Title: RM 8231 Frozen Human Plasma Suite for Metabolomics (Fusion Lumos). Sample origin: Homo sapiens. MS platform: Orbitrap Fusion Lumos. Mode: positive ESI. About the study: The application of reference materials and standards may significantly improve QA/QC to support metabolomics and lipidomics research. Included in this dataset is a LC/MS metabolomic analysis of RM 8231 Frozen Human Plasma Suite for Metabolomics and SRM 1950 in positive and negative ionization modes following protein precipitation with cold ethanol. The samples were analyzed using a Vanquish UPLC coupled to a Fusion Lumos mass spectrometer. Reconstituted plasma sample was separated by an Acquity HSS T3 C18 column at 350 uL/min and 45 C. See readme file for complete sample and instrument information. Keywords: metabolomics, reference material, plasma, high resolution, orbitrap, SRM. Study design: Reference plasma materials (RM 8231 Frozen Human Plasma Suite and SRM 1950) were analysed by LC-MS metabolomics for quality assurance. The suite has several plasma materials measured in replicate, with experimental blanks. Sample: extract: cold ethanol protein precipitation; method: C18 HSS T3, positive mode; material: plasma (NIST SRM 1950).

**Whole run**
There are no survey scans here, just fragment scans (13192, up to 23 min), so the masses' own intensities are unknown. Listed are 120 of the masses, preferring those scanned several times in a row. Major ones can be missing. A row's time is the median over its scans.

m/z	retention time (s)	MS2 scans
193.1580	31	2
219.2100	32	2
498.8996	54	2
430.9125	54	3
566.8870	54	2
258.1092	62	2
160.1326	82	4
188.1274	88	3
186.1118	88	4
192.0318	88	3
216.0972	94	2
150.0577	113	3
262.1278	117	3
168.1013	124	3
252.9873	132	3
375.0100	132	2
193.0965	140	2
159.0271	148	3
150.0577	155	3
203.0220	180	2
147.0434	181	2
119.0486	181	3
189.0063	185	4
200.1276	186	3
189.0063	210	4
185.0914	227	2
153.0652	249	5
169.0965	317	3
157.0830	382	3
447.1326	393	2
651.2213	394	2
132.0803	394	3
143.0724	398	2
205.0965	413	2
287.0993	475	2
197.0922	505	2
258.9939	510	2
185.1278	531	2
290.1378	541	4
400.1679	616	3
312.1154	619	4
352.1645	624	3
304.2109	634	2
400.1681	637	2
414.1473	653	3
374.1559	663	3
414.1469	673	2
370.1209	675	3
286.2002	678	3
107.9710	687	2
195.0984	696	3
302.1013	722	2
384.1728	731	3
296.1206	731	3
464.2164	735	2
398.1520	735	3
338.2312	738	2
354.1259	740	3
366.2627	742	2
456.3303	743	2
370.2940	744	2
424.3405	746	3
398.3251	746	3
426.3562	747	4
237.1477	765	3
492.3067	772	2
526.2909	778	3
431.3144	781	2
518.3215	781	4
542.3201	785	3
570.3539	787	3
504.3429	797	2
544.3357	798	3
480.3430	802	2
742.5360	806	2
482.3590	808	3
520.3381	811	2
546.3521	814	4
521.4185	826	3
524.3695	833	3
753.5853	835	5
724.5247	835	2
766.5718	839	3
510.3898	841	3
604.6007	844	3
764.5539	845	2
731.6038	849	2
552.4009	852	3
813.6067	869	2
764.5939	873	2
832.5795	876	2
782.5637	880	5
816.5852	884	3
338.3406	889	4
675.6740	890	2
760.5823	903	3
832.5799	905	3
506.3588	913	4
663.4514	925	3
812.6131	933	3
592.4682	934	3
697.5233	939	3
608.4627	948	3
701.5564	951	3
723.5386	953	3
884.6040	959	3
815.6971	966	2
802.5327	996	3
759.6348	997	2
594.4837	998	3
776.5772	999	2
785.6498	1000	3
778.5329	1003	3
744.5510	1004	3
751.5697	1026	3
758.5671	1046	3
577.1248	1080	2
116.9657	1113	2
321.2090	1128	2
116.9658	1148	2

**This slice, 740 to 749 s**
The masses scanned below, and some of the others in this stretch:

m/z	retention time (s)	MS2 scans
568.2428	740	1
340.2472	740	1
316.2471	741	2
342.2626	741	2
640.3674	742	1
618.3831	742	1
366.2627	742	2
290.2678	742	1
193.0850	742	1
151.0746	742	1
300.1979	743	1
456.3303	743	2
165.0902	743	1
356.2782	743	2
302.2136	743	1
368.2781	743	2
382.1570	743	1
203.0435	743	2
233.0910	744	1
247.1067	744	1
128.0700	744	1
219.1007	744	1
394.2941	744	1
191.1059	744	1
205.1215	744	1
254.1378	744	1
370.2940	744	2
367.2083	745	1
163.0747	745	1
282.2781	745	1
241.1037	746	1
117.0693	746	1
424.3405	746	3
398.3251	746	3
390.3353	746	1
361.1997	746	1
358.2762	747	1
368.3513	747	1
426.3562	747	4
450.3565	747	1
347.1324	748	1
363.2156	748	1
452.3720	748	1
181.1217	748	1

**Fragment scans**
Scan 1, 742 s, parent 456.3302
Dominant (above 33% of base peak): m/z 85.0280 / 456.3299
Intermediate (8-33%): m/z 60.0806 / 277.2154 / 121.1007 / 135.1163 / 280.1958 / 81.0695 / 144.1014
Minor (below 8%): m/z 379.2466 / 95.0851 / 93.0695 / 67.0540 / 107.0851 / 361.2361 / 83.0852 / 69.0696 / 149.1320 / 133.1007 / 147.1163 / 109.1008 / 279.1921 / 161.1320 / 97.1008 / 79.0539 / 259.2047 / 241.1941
Lipid: CAR 18:2;O2 (C25H45NO6, [M+H]+). Only the carbons, unsaturation and extra oxygens of the chain are known.
Annotated peaks: m/z 60.0806 C3H10N+; m/z 67.0540 C5H7+; m/z 69.0696 C5H9+; m/z 81.0695 C6H9+; m/z 83.0852 C6H11+; m/z 85.0280 C4H5O2+; m/z 93.0695 C7H9+; m/z 95.0851 C7H11+; m/z 107.0851 C8H11+; m/z 109.1008 C8H13+; m/z 121.1007 C9H13+; m/z 133.1007 C10H13+; m/z 135.1163 C10H15+; m/z 144.1014 C7H14NO2+; m/z 147.1163 C11H15+; m/z 149.1320 C11H17+; m/z 379.2466 C22H35O5+; m/z 456.3299 C25H46NO6+ precursor

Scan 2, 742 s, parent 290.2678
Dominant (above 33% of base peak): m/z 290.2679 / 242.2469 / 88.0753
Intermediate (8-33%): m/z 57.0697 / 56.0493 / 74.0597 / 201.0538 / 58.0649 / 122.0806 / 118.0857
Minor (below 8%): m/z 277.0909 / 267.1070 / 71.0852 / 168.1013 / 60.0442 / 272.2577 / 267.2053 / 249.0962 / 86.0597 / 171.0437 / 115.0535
Ion formula C16H36NO3+; adduct and structure open. Likely class: Organonitrogen compounds.
Annotated peaks: m/z 56.0493 C3H6N+; m/z 57.0697 C4H9+; m/z 58.0649 C3H8N+; m/z 60.0442 C2H6NO+; m/z 71.0852 C5H11+; m/z 74.0597 C3H8NO+; m/z 88.0753 C4H10NO+; m/z 118.0857 C5H12NO2+ loss of C11H24O; m/z 122.0806 C4H12NO3+ loss of C12H24; m/z 242.2469 C15H32NO+ loss of CH4O2; m/z 290.2679 C16H36NO3+ precursor

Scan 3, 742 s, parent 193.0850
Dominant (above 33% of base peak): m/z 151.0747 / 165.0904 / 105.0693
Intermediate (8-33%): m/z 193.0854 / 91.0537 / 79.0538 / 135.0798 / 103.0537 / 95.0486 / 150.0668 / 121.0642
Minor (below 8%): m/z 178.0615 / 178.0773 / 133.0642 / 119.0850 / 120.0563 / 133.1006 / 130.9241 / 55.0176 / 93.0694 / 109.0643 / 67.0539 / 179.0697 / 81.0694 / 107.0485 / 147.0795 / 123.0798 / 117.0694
Ion formula C11H13O3+; adduct and structure open.
Annotated peaks: m/z 55.0176 C3H3O+ loss of C8H10O2; m/z 67.0539 C5H7+ loss of C6H6O3; m/z 79.0538 C6H7+ loss of C5H6O3; m/z 81.0694 C6H9+ loss of C5H4O3; m/z 91.0537 C7H7+ loss of C4H6O3; m/z 93.0694 C7H9+ loss of C4H4O3; m/z 95.0486 C6H7O+ loss of C5H6O2; m/z 103.0537 C8H7+ loss of C3H6O3; m/z 105.0693 C8H9+ loss of C3H4O3; m/z 109.0643 C7H9O+ loss of C4H4O2; m/z 119.0850 C9H11+ loss of C2H2O3; m/z 121.0642 C8H9O+ loss of C3H4O2; m/z 133.0642 C9H9O+ loss of C2H4O2; m/z 135.0798 C9H11O+ loss of C2H2O2; m/z 151.0747 C9H11O2+ loss of C2H2O; m/z 165.0904 C10H13O2+ loss of CO; m/z 179.0697 C10H11O3+ loss of CH2; m/z 193.0854 C11H13O3+ precursor

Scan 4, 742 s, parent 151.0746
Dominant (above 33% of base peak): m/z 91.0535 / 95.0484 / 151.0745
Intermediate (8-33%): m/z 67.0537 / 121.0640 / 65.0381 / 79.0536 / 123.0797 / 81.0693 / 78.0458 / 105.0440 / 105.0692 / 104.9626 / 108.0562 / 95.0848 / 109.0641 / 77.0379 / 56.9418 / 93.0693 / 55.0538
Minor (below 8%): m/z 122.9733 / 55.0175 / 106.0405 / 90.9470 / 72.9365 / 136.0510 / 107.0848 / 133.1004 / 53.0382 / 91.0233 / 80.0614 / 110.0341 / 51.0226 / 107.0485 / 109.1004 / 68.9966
Ion formula C9H11O2+; adduct and structure open. Likely class: Benzene and substituted derivatives.
Annotated peaks: m/z 51.0226 C4H3+ loss of C5H8O2; m/z 53.0382 C4H5+ loss of C5H6O2; m/z 55.0175 C3H3O+ loss of C6H8O; m/z 55.0538 C4H7+ loss of C5H4O2; m/z 65.0381 C5H5+ loss of C4H6O2; m/z 67.0537 C5H7+ loss of C4H4O2; m/z 77.0379 C6H5+ loss of C3H6O2; m/z 78.0458 C6H6+•; m/z 79.0536 C6H7+ loss of C3H4O2; m/z 81.0693 C6H9+ loss of C3H2O2; m/z 91.0535 C7H7+ loss of C2H4O2; m/z 93.0693 C7H9+ loss of C2H2O2; m/z 95.0484 C6H7O+ loss of C3H4O; m/z 95.0848 C7H11+ loss of C2O2; m/z 105.0692 C8H9+ loss of CH2O2; m/z 107.0848 C8H11+ loss of CO2; m/z 108.0562 C7H8O+•; m/z 109.0641 C7H9O+ loss of C2H2O; m/z 121.0640 C8H9O+ loss of CH2O; m/z 123.0797 C8H11O+ loss of CO; m/z 151.0745 C9H11O2+ precursor

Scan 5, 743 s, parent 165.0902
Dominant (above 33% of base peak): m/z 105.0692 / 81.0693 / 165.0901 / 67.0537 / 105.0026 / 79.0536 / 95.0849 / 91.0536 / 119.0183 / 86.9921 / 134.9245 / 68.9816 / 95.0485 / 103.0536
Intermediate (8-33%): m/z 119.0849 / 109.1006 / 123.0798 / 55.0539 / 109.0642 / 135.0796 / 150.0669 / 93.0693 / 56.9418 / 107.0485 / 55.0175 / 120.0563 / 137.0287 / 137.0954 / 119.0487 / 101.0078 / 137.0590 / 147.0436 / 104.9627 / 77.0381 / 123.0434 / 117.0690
Ion formula C10H13O2+; adduct and structure open.
Annotated peaks: m/z 55.0175 C3H3O+ loss of C7H10O; m/z 55.0539 C4H7+ loss of C6H6O2; m/z 67.0537 C5H7+ loss of C5H6O2; m/z 77.0381 C6H5+ loss of C4H8O2; m/z 79.0536 C6H7+ loss of C4H6O2; m/z 81.0693 C6H9+ loss of C4H4O2; m/z 91.0536 C7H7+ loss of C3H6O2; m/z 93.0693 C7H9+ loss of C3H4O2; m/z 95.0485 C6H7O+ loss of C4H6O; m/z 95.0849 C7H11+ loss of C3H2O2; m/z 103.0536 C8H7+ loss of C2H6O2; m/z 105.0692 C8H9+ loss of C2H4O2; m/z 107.0485 C7H7O+ loss of C3H6O; m/z 109.0642 C7H9O+ loss of C3H4O; m/z 109.1006 C8H13+ loss of C2O2; m/z 117.0690 C9H9+ loss of CH4O2; m/z 119.0487 C8H7O+ loss of C2H6O; m/z 119.0849 C9H11+ loss of CH2O2; m/z 120.0563 C8H8O+•; m/z 123.0434 C7H7O2+ loss of C3H6; m/z 123.0798 C8H11O+ loss of C2H2O; m/z 135.0796 C9H11O+ loss of CH2O; m/z 137.0590 C8H9O2+ loss of C2H4; m/z 137.0954 C9H13O+ loss of CO; m/z 150.0669 C9H10O2+•; m/z 165.0901 C10H13O2+ precursor

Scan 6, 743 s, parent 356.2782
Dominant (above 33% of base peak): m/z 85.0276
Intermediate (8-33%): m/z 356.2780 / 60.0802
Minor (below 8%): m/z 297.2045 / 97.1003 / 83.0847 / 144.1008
Level 3: CAR 13:1 | C20H37NO4 | [M+H]+. The chain is known only by its carbons and double bonds.
Annotated peaks: m/z 60.0802 C3H10N+; m/z 85.0276 C4H5O2+; m/z 297.2045 C17H29O4+ loss of C3H9N; m/z 356.2780 C20H38NO4+ precursor

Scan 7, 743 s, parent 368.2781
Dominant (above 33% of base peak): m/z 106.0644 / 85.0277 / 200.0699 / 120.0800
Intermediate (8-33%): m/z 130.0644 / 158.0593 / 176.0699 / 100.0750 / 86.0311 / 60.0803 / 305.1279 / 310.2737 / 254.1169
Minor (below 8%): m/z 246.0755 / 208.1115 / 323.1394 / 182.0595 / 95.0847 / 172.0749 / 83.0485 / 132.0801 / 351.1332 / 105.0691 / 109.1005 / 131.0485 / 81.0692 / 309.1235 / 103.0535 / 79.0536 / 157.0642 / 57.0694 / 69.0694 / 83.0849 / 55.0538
Ion formula C21H38NO4+; adduct and structure open. Likely class: Fatty Acyls.
Annotated peaks: m/z 60.0803 C3H10N+; m/z 83.0485 C5H7O+; m/z 85.0277 C4H5O2+; m/z 95.0847 C7H11+; m/z 100.0750 C5H10NO+; m/z 105.0691 C8H9+; m/z 106.0644 C7H8N+; m/z 120.0800 C8H10N+; m/z 130.0644 C9H8N+; m/z 132.0801 C9H10N+; m/z 158.0593 C10H8NO+; m/z 172.0749 C11H10NO+; m/z 176.0699 C10H10NO2+

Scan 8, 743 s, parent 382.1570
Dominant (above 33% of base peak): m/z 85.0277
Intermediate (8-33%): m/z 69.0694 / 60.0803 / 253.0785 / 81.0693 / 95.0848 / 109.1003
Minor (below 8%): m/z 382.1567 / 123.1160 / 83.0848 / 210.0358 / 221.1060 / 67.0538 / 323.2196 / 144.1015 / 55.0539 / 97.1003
Ion C21H24N3O2S+, likely [M+H]+ of C21H23N3O2S; structure open. Likely class: Benzothiazepines. A better scan would help confirm this.
Annotated peaks: m/z 60.0803 C3H10N+; m/z 69.0694 C5H9+; m/z 81.0693 C6H9+; m/z 83.0848 C6H11+; m/z 85.0277 C4H5O2+; m/z 95.0848 C7H11+; m/z 109.1003 C8H13+; m/z 123.1160 C9H15+; m/z 210.0358 C13H8NS+ loss of C8H16N2O2; m/z 221.1060 C15H13N2+ loss of C6H11NO2S; m/z 253.0785 C15H13N2S+ loss of C6H11NO2; m/z 382.1567 C21H24N3O2S+ precursor

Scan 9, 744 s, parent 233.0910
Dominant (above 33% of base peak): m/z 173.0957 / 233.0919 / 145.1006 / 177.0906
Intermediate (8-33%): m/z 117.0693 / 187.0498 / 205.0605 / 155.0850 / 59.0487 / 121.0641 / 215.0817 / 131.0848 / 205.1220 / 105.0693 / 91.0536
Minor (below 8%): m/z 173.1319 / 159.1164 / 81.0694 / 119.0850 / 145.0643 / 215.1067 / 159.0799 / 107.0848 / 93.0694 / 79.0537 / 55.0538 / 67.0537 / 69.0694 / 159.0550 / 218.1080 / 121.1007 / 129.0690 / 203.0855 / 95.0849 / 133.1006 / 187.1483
Best ion formula, uncertain: C12H13N2O3+.
Annotated peaks: m/z 55.0538 C4H7+ loss of C8H6N2O3; m/z 59.0487 C3H7O+ loss of C9H6N2O2; m/z 67.0537 C5H7+ loss of C7H6N2O3; m/z 79.0537 C6H7+ loss of C6H6N2O3; m/z 81.0694 C6H9+ loss of C6H4N2O3; m/z 91.0536 C7H7+ loss of C5H6N2O3; m/z 93.0694 C7H9+ loss of C5H4N2O3; m/z 105.0693 C8H9+ loss of C4H4N2O3; m/z 107.0848 C8H11+ loss of C4H2N2O3; m/z 117.0693 C9H9+ loss of C3H4N2O3; m/z 119.0850 C9H11+ loss of C3H2N2O3; m/z 121.0641 C8H9O+ loss of C4H4N2O2; m/z 131.0848 C10H11+ loss of C2H2N2O3; m/z 145.0643 C10H9O+ loss of C2H4N2O2; m/z 145.1006 C11H13+ loss of CN2O3; m/z 159.0799 C11H11O+ loss of CH2N2O2; m/z 177.0906 C11H13O2+ loss of CN2O; m/z 187.0498 C10H7N2O2+ loss of C2H6O; m/z 233.0919 C12H13N2O3+ precursor

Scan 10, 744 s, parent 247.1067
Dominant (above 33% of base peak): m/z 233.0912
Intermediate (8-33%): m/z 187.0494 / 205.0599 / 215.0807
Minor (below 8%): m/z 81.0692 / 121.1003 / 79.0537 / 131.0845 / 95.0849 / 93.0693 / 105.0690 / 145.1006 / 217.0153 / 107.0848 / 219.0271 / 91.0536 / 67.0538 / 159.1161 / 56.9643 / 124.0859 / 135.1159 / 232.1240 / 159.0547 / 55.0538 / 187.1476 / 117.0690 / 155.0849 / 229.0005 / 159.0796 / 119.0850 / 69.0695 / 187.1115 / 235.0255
Ion C13H15N2O3+, likely [M+H]+ of C13H14N2O3; structure open.
Annotated peaks: m/z 55.0538 C4H7+ loss of C9H8N2O3; m/z 67.0538 C5H7+ loss of C8H8N2O3; m/z 79.0537 C6H7+ loss of C7H8N2O3; m/z 81.0692 C6H9+ loss of C7H6N2O3; m/z 91.0536 C7H7+ loss of C6H8N2O3; m/z 93.0693 C7H9+ loss of C6H6N2O3; m/z 95.0849 C7H11+ loss of C6H4N2O3; m/z 105.0690 C8H9+ loss of C5H6N2O3; m/z 107.0848 C8H11+ loss of C5H4N2O3; m/z 117.0690 C9H9+ loss of C4H6N2O3; m/z 121.1003 C9H13+ loss of C4H2N2O3; m/z 131.0845 C10H11+ loss of C3H4N2O3; m/z 135.1159 C10H15+ loss of C3N2O3; m/z 145.1006 C11H13+ loss of C2H2N2O3; m/z 159.0547 C9H7N2O+ loss of C4H8O2; m/z 159.1161 C12H15+ loss of CN2O3; m/z 187.0494 C10H7N2O2+ loss of C3H8O; m/z 205.0599 C10H9N2O3+ loss of C3H6; m/z 215.0807 C12H11N2O2+ loss of CH4O; m/z 233.0912 C12H13N2O3+ loss of CH2

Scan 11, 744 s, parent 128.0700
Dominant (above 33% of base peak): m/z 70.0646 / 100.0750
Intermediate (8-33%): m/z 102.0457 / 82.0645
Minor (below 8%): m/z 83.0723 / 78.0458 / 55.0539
Mass differences fit CO to 100.0750. Formula candidates: C6H10NO2+ 0.80. If right, neutral C6H9NO2, [M+H]+. If C6H10NO2+: assigned ions: 100.0750 C5H10NO+, 82.0645 C5H8N+, 70.0646 C4H8N+. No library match.

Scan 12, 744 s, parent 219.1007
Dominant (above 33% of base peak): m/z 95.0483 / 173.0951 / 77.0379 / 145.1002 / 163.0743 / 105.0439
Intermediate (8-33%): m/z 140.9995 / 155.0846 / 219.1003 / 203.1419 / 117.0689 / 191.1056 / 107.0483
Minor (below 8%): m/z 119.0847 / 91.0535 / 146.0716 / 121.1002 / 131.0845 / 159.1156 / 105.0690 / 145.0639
Ion formula C13H15O3+; adduct and structure open.
Annotated peaks: m/z 77.0379 C6H5+ loss of C7H10O3; m/z 91.0535 C7H7+ loss of C6H8O3; m/z 95.0483 C6H7O+ loss of C7H8O2; m/z 117.0689 C9H9+ loss of C4H6O3; m/z 119.0847 C9H11+ loss of C4H4O3; m/z 145.1002 C11H13+ loss of C2H2O3; m/z 155.0846 C12H11+ loss of CH2O2 + H2O; m/z 163.0743 C10H11O2+ loss of C3H4O; m/z 173.0951 C12H13O+ loss of CH2O2; m/z 191.1056 C12H15O2+ loss of CO; m/z 219.1003 C13H15O3+ precursor

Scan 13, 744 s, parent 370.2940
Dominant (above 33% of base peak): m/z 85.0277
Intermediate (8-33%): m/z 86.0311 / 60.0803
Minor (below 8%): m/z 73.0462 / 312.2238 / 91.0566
Ion formula C21H40NO4+; adduct and structure open. Likely class: Fatty Acyls.
Annotated peaks: m/z 60.0803 C3H10N+; m/z 85.0277 C4H5O2+

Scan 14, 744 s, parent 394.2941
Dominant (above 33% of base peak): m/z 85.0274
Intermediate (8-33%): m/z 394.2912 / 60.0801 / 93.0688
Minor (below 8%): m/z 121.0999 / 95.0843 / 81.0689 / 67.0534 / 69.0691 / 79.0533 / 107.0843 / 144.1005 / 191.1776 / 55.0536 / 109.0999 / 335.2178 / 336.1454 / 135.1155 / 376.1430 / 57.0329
acylcarnitine; CAR 16:3; C23H39NO4; [M+H]+.
Annotated peaks: m/z 55.0536 C4H7+; m/z 60.0801 C3H10N+; m/z 67.0534 C5H7+; m/z 69.0691 C5H9+; m/z 79.0533 C6H7+; m/z 81.0689 C6H9+; m/z 85.0274 C4H5O2+; m/z 93.0688 C7H9+; m/z 95.0843 C7H11+; m/z 107.0843 C8H11+; m/z 109.0999 C8H13+; m/z 121.0999 C9H13+; m/z 144.1005 C7H14NO2+; m/z 191.1776 C14H23+; m/z 394.2912 C23H40NO4+ precursor

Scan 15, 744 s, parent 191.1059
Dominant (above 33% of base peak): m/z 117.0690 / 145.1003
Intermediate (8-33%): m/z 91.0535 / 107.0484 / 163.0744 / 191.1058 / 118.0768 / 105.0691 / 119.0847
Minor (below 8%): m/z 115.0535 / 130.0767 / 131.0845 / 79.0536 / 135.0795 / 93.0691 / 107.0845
Ion formula C12H15O2+; adduct and structure open. May be an in-source fragment.
Annotated peaks: m/z 91.0535 C7H7+ loss of C5H8O2; m/z 105.0691 C8H9+ loss of C4H6O2; m/z 107.0484 C7H7O+ loss of C5H8O; m/z 115.0535 C9H7+ loss of C3H8O2; m/z 117.0690 C9H9+ loss of C3H6O2; m/z 118.0768 C9H10+•; m/z 119.0847 C9H11+ loss of C3H4O2; m/z 145.1003 C11H13+ loss of CH2O2; m/z 163.0744 C10H11O2+ loss of C2H4; m/z 191.1058 C12H15O2+ precursor

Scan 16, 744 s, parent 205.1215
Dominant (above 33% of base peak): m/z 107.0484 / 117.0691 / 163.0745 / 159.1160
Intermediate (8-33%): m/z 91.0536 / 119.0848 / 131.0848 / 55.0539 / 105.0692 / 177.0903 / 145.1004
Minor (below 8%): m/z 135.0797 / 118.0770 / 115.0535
Ion formula C13H17O2+; adduct and structure open. Likely class: Phenylpropanoic acids. May be an in-source fragment.
Annotated peaks: m/z 55.0539 C4H7+ loss of C9H10O2; m/z 91.0536 C7H7+ loss of C6H10O2; m/z 105.0692 C8H9+ loss of C5H8O2; m/z 107.0484 C7H7O+ loss of C6H10O; m/z 115.0535 C9H7+ loss of C4H10O2; m/z 117.0691 C9H9+ loss of C4H8O2; m/z 119.0848 C9H11+ loss of C4H6O2; m/z 131.0848 C10H11+ loss of C3H6O2; m/z 135.0797 C9H11O+ loss of C4H6O; m/z 145.1004 C11H13+ loss of C2H4O2; m/z 159.1160 C12H15+ loss of CH2O2; m/z 163.0745 C10H11O2+ loss of C3H6; m/z 177.0903 C11H13O2+ loss of C2H4

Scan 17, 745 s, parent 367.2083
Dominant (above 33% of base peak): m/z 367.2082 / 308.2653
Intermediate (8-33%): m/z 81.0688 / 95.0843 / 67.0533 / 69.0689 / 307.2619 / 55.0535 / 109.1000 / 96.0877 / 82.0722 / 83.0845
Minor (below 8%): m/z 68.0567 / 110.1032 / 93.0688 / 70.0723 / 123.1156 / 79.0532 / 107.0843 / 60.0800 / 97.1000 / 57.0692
Low-mass fragments fit 109.1000 C8H13+, 95.0843 C7H11+, 93.0688 C7H9+, 83.0845 C6H11+, 81.0688 C6H9+, 69.0689 C5H9+, 67.0533 C5H7+, 55.0535 C4H7+. No formula scored well. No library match.

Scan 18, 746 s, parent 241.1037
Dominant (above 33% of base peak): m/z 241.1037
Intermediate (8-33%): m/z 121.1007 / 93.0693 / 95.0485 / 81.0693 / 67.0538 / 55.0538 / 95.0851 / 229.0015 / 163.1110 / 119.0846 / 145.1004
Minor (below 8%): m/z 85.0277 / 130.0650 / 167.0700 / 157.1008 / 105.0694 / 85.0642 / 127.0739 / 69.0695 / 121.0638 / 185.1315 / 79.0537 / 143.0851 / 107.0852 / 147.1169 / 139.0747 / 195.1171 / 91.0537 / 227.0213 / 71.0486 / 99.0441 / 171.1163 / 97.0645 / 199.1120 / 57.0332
Low-mass fragments fit 143.0851 C11H11+, 105.0694 C8H9+, 97.0645 C6H9O+, 95.0851 C7H11+, 91.0537 C7H7+, 85.0642 C5H9O+, 85.0277 C4H5O2+, 81.0693 C6H9+, 79.0537 C6H7+, 71.0486 C4H7O+, 69.0695 C5H9+, 67.0538 C5H7+, 57.0332 C3H5O+, 55.0538 C4H7+. No formula scored well. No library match.

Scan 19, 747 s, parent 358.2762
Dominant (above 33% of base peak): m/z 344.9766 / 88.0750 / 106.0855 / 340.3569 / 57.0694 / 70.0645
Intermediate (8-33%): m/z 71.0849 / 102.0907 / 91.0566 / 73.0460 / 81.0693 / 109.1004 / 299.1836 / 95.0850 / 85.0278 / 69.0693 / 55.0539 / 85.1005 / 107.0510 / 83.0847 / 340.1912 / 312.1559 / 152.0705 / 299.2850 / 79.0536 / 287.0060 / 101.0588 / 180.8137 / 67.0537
Low-mass fragments fit 109.1004 C8H13+, 106.0855 C4H12NO2+, 102.0907 C5H12NO+, 101.0588 C5H9O2+, 95.0850 C7H11+, 88.0750 C4H10NO+, 85.1005 C6H13+, 85.0278 C4H5O2+, 83.0847 C6H11+, 81.0693 C6H9+, 79.0536 C6H7+, 71.0849 C5H11+, 70.0645 C4H8N+, 69.0693 C5H9+, 67.0537 C5H7+, 57.0694 C4H9+, 55.0539 C4H7+. No formula scored well. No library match.

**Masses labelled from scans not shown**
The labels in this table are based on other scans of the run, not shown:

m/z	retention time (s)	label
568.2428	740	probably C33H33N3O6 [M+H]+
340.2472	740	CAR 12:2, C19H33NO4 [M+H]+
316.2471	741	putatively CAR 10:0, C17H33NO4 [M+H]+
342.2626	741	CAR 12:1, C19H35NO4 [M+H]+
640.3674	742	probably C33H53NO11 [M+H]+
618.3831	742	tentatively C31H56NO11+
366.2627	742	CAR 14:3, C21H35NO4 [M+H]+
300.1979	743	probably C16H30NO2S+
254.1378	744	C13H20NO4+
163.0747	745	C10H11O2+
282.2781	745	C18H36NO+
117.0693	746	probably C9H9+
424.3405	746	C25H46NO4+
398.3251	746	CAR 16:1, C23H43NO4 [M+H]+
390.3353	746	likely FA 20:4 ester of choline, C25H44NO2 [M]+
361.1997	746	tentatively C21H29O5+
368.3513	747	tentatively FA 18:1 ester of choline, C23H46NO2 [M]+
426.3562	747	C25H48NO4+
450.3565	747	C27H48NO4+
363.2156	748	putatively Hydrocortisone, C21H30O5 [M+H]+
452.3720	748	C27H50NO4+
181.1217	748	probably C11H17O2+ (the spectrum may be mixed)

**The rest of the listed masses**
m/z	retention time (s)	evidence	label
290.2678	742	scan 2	C16H36NO3+
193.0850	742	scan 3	C11H13O3+
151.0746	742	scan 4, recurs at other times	C9H11O2+ (perhaps background, or a peak's tail)
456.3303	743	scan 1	CAR 18:2;O2, C25H45NO6 [M+H]+
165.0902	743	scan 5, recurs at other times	C10H13O2+ (perhaps background, or a peak's tail)
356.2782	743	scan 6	CAR 13:1, C20H37NO4 [M+H]+
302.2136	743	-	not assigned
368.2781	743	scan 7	C21H38NO4+
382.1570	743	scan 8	probably C21H23N3O2S [M+H]+
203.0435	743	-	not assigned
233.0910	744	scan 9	tentatively C12H13N2O3+
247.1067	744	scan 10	probably C13H14N2O3 [M+H]+
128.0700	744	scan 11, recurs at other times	not assigned (perhaps background, or a peak's tail)
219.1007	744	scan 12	C13H15O3+
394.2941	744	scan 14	CAR 16:3, C23H39NO4 [M+H]+
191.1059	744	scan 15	C12H15O2+
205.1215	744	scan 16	C13H17O2+
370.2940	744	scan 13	C21H40NO4+
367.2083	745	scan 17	not assigned
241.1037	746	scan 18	not assigned
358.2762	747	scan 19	not assigned
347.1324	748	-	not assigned